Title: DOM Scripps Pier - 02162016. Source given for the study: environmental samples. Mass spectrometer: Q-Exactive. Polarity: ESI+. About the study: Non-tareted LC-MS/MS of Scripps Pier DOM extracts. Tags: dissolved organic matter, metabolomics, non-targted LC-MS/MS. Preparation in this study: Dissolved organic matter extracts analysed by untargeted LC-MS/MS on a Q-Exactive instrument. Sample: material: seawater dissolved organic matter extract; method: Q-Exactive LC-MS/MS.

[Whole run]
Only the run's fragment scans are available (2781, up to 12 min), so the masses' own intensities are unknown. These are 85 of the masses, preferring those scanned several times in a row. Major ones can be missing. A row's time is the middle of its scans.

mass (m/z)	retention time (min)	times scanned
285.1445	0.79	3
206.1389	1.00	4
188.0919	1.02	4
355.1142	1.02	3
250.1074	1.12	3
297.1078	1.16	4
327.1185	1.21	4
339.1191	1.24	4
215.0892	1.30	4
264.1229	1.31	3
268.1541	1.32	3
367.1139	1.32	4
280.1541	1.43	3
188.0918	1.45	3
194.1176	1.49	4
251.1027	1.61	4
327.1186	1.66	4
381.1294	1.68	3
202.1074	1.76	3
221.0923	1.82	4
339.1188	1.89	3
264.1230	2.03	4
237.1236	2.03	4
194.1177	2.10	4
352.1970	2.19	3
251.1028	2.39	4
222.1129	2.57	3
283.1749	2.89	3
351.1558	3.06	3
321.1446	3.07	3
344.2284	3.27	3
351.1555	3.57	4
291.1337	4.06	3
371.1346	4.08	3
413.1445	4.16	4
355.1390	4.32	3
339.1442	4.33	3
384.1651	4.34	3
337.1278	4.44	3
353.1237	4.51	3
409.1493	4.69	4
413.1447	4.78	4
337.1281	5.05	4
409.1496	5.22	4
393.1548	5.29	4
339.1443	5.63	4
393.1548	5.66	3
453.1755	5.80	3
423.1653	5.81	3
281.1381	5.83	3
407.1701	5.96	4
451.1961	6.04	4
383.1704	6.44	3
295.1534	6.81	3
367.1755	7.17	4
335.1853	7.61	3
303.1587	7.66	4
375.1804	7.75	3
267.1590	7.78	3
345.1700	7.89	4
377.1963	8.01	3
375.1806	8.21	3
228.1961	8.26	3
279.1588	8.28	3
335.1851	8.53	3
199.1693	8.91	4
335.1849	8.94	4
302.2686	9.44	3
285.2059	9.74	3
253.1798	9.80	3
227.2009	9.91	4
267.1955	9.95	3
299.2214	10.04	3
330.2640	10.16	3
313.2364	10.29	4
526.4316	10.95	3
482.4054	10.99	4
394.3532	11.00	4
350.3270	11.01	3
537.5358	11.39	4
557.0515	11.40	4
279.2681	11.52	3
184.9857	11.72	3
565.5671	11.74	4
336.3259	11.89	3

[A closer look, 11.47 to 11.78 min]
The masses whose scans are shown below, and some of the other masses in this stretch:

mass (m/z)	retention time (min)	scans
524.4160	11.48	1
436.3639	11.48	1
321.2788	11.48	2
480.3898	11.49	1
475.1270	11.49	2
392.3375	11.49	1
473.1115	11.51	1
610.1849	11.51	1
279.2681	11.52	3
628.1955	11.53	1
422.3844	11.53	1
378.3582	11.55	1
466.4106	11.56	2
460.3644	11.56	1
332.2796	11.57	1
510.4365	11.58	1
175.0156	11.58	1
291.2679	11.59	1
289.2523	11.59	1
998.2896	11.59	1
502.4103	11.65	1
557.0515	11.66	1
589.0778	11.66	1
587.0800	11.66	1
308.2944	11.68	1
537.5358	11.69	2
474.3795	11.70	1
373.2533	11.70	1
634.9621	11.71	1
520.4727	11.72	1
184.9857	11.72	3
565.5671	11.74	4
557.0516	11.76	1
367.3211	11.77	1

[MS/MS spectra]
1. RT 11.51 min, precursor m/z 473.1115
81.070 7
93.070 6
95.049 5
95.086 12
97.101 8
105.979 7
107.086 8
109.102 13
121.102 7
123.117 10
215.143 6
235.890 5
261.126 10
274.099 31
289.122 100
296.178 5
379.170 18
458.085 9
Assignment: By mass alone: 123.117 C9H15+, 121.102 C9H13+, 109.102 C8H13+, 107.086 C8H11+, 97.101 C7H13+, 95.086 C7H11+, 95.049 C6H7O+, 93.070 C7H9+, 81.070 C6H9+. Formula: undetermined. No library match.

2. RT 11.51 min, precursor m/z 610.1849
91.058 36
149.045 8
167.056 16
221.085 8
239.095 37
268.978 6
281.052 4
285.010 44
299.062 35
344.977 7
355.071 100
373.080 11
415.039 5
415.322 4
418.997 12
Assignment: Reads as siloxane background ion.

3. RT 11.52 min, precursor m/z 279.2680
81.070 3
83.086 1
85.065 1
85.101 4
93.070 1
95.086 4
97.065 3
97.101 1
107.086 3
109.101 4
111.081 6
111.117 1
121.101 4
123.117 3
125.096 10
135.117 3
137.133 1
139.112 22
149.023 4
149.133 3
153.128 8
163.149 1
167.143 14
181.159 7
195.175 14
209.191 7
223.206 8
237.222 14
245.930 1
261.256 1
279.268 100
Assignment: The ion is C19H35O+.
Annotated peaks: m/z 81.070 C6H9+; m/z 83.086 C6H11+; m/z 85.065 C5H9O+; m/z 85.101 C6H13+; m/z 93.070 C7H9+; m/z 95.086 C7H11+; m/z 97.065 C6H9O+; m/z 97.101 C7H13+; m/z 107.086 C8H11+; m/z 109.101 C8H13+; m/z 111.081 C7H11O+; m/z 111.117 C8H15+; m/z 121.101 C9H13+; m/z 123.117 C9H15+; m/z 125.096 C8H13O+; m/z 135.117 C10H15+; m/z 137.133 C10H17+; m/z 139.112 C9H15O+; m/z 149.133 C11H17+; m/z 153.128 C10H17O+; m/z 163.149 C12H19+; m/z 167.143 C11H19O+; m/z 181.159 C12H21O+ loss of C7H14; m/z 195.175 C13H23O+ loss of C6H12; m/z 209.191 C14H25O+ loss of C5H10; m/z 223.206 C15H27O+ loss of C4H8; m/z 237.222 C16H29O+ loss of C3H6; m/z 279.268 precursor

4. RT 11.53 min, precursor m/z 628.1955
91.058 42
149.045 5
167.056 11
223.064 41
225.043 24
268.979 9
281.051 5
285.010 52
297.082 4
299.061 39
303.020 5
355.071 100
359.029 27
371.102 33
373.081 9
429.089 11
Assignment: Reads as siloxane background ion.

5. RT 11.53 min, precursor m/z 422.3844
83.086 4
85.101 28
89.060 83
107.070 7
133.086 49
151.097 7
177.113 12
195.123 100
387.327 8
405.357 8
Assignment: Tentatively 2-[2-[2-(2-pentadecoxyethoxy)ethoxy]ethoxy]ethanol, CCCCCCCCCCCCCCCOCCOCCOCCOCCO or a related isomer (C23H48O5, [M+NH4]+). Likely class: Organooxygen compounds.
Annotated peaks: m/z 83.086 C6H11+; m/z 85.101 C6H13+; m/z 107.070 C4H11O3+; m/z 151.097 C6H15O4+; m/z 195.123 C8H19O5+; m/z 405.357 C23H49O5+ loss of NH3

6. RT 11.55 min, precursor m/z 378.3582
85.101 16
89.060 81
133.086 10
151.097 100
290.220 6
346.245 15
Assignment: Tentatively 2-[2-(2-pentadecoxyethoxy)ethoxy]ethanol, CCCCCCCCCCCCCCCOCCOCCOCCO or a related isomer (C21H44O4, [M+NH4]+). Likely class: Organooxygen compounds.
Annotated peaks: m/z 85.101 C6H13+; m/z 151.097 C6H15O4+

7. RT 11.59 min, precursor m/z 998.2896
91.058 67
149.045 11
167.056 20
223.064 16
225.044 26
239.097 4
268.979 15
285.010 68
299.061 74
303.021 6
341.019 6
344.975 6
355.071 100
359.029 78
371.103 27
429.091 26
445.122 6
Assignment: Reads as siloxane background ion.

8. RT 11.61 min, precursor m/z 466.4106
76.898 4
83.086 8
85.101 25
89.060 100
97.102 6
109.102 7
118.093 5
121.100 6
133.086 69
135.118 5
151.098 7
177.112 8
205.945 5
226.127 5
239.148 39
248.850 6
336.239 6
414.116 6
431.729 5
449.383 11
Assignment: Tentatively CCCCCCCCCCCCCCCOCCOCCOCCOCCOCCO or a related isomer (C25H52O6, [M+NH4]+). Likely class: Organooxygen compounds.
Annotated peaks: m/z 83.086 C6H11+; m/z 85.101 C6H13+; m/z 97.102 C7H13+; m/z 109.102 C8H13+; m/z 121.100 C9H13+; m/z 151.098 C6H15O4+; m/z 239.148 C10H23O6+

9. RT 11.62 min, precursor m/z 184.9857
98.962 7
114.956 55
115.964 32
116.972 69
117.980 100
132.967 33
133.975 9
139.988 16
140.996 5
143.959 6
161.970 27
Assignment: Reads as inorganic or metal-containing ion.

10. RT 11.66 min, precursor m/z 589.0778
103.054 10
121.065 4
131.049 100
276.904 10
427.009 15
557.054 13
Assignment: Mass differences fit CH4O to 557.054. By mass alone: 103.054 C8H7+. Formula: undetermined. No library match.

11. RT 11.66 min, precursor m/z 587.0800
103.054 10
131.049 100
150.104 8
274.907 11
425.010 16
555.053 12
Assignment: Mass differences fit CH4O to 555.053. By mass alone: 103.054 C8H7+. Formula: undetermined. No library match.

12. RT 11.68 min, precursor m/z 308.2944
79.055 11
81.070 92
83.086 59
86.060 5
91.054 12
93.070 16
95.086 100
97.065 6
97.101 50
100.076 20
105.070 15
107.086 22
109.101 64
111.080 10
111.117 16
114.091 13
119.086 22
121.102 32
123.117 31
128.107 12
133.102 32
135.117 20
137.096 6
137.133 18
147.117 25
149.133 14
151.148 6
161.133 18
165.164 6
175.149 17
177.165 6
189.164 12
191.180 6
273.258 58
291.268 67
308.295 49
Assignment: A weak lead: FA 20:2 amide, C20H37NO, [M+H]+.
Annotated peaks: m/z 79.055 C6H7+; m/z 81.070 C6H9+; m/z 83.086 C6H11+; m/z 86.060 C4H8NO+; m/z 91.054 C7H7+; m/z 93.070 C7H9+; m/z 95.086 C7H11+; m/z 97.065 C6H9O+; m/z 97.101 C7H13+; m/z 100.076 C5H10NO+; m/z 105.070 C8H9+; m/z 107.086 C8H11+; m/z 109.101 C8H13+; m/z 111.080 C7H11O+; m/z 111.117 C8H15+; m/z 114.091 C6H12NO+; m/z 119.086 C9H11+; m/z 121.102 C9H13+; m/z 123.117 C9H15+; m/z 128.107 C7H14NO+; m/z 133.102 C10H13+; m/z 135.117 C10H15+; m/z 137.096 C9H13O+; m/z 137.133 C10H17+; m/z 147.117 C11H15+; m/z 149.133 C11H17+; m/z 151.148 C11H19+; m/z 161.133 C12H17+; m/z 165.164 C12H21+; m/z 177.165 C13H21+; m/z 191.180 C14H23+; m/z 273.258 C20H33+ loss of H2O + NH3; m/z 291.268 C20H35O+ loss of NH3; m/z 308.295 precursor

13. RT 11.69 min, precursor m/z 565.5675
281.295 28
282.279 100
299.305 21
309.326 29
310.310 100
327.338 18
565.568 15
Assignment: Likely N-[2-(hexadecanoylamino)ethyl]octadecanamide, CCCCCCCCCCCCCCCCCC(=O)NCCNC(=O)CCCCCCCCCCCCCCC or a close isomer (C36H72N2O2, [M+H]+). Likely class: Fatty Acyls.
Annotated peaks: m/z 281.295 C18H37N2+; m/z 282.279 C18H36NO+; m/z 299.305 C18H39N2O+; m/z 309.326 C20H41N2+; m/z 310.310 C20H40NO+; m/z 327.338 C20H43N2O+; m/z 565.568 precursor

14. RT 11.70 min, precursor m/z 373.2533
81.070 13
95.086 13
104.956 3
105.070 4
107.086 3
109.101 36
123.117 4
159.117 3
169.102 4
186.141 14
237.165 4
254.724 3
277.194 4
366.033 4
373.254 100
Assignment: Formula candidates: C27H33O+ 0.85. If C27H33O+: assigned product ions: 237.165 C18H21+, 169.102 C13H13+, 159.117 C12H15+, 123.117 C9H15+, 109.101 C8H13+, 107.086 C8H11+, 105.070 C8H9+, 95.086 C7H11+, 81.070 C6H9+. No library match.

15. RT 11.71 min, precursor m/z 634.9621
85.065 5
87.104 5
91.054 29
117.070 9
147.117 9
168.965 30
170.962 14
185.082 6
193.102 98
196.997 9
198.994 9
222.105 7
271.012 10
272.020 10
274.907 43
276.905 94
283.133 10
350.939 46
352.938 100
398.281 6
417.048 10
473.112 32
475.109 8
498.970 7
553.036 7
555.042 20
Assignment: By mass alone: 147.117 C11H15+, 117.070 C9H9+, 91.054 C7H7+. Possible markers: 91.054 (benzyl or tropylium). Formula: undetermined. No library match.

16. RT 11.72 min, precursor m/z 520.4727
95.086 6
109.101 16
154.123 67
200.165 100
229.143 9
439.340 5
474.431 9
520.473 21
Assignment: Ion C33H62NO3+, likely [M+H]+ of C33H61NO3; structure open.
Annotated peaks: m/z 95.086 C7H11+; m/z 109.101 C8H13+; m/z 154.123 C9H16NO+; m/z 200.165 C11H22NO2+; m/z 474.431 C31H56NO2+ loss of C2H6O; m/z 520.473 precursor

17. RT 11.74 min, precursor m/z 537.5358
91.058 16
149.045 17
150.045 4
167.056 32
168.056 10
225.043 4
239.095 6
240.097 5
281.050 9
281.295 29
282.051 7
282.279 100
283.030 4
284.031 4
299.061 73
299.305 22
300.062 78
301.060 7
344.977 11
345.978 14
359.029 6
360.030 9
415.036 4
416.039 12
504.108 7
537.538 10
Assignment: Ion C34H69N2O2+, likely [M+H]+ of C34H68N2O2; structure open. Some main peaks are unassigned, so the spectrum may be mixed.

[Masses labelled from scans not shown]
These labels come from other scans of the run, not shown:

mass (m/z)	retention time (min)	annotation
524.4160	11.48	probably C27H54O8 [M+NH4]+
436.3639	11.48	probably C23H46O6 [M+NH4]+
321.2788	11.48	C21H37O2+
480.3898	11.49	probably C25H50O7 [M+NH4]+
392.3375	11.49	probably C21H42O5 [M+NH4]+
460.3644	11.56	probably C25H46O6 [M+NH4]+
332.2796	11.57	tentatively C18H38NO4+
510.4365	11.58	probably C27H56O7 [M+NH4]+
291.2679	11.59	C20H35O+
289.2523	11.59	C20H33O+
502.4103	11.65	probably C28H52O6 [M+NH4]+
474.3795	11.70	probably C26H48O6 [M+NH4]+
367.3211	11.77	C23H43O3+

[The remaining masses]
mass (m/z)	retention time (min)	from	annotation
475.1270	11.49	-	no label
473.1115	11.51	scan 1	no label
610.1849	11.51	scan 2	probably a siloxane background ion
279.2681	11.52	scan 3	C19H35O+
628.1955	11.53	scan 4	probably a siloxane background ion
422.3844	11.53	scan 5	tentatively 2-[2-[2-(2-pentadecoxyethoxy)ethoxy]ethoxy]ethanol or an isomer, C23H48O5 [M+NH4]+, usually a lab contaminant
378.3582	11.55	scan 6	tentatively 2-[2-(2-pentadecoxyethoxy)ethoxy]ethanol or an isomer, C21H44O4 [M+NH4]+, usually a lab contaminant
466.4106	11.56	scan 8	tentatively CCCCCCCCCCCCCCCOCCOCCOCCOCCOCCO or an isomer, C25H52O6 [M+NH4]+, usually a lab contaminant
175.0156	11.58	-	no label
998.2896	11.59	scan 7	probably a siloxane background ion
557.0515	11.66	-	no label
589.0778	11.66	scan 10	no label
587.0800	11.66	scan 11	no label
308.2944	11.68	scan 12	tentatively FA 20:2 amide, C20H37NO [M+H]+
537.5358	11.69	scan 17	probably C34H68N2O2 [M+H]+ (the spectrum may be mixed)
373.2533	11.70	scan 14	no label
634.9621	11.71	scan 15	no label
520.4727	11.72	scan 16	probably C33H61NO3 [M+H]+
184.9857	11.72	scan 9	probably an inorganic or metal-containing ion
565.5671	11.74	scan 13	likely N-[2-(hexadecanoylamino)ethyl]octadecanamide or an isomer, C36H72N2O2 [M+H]+, usually a lab contaminant
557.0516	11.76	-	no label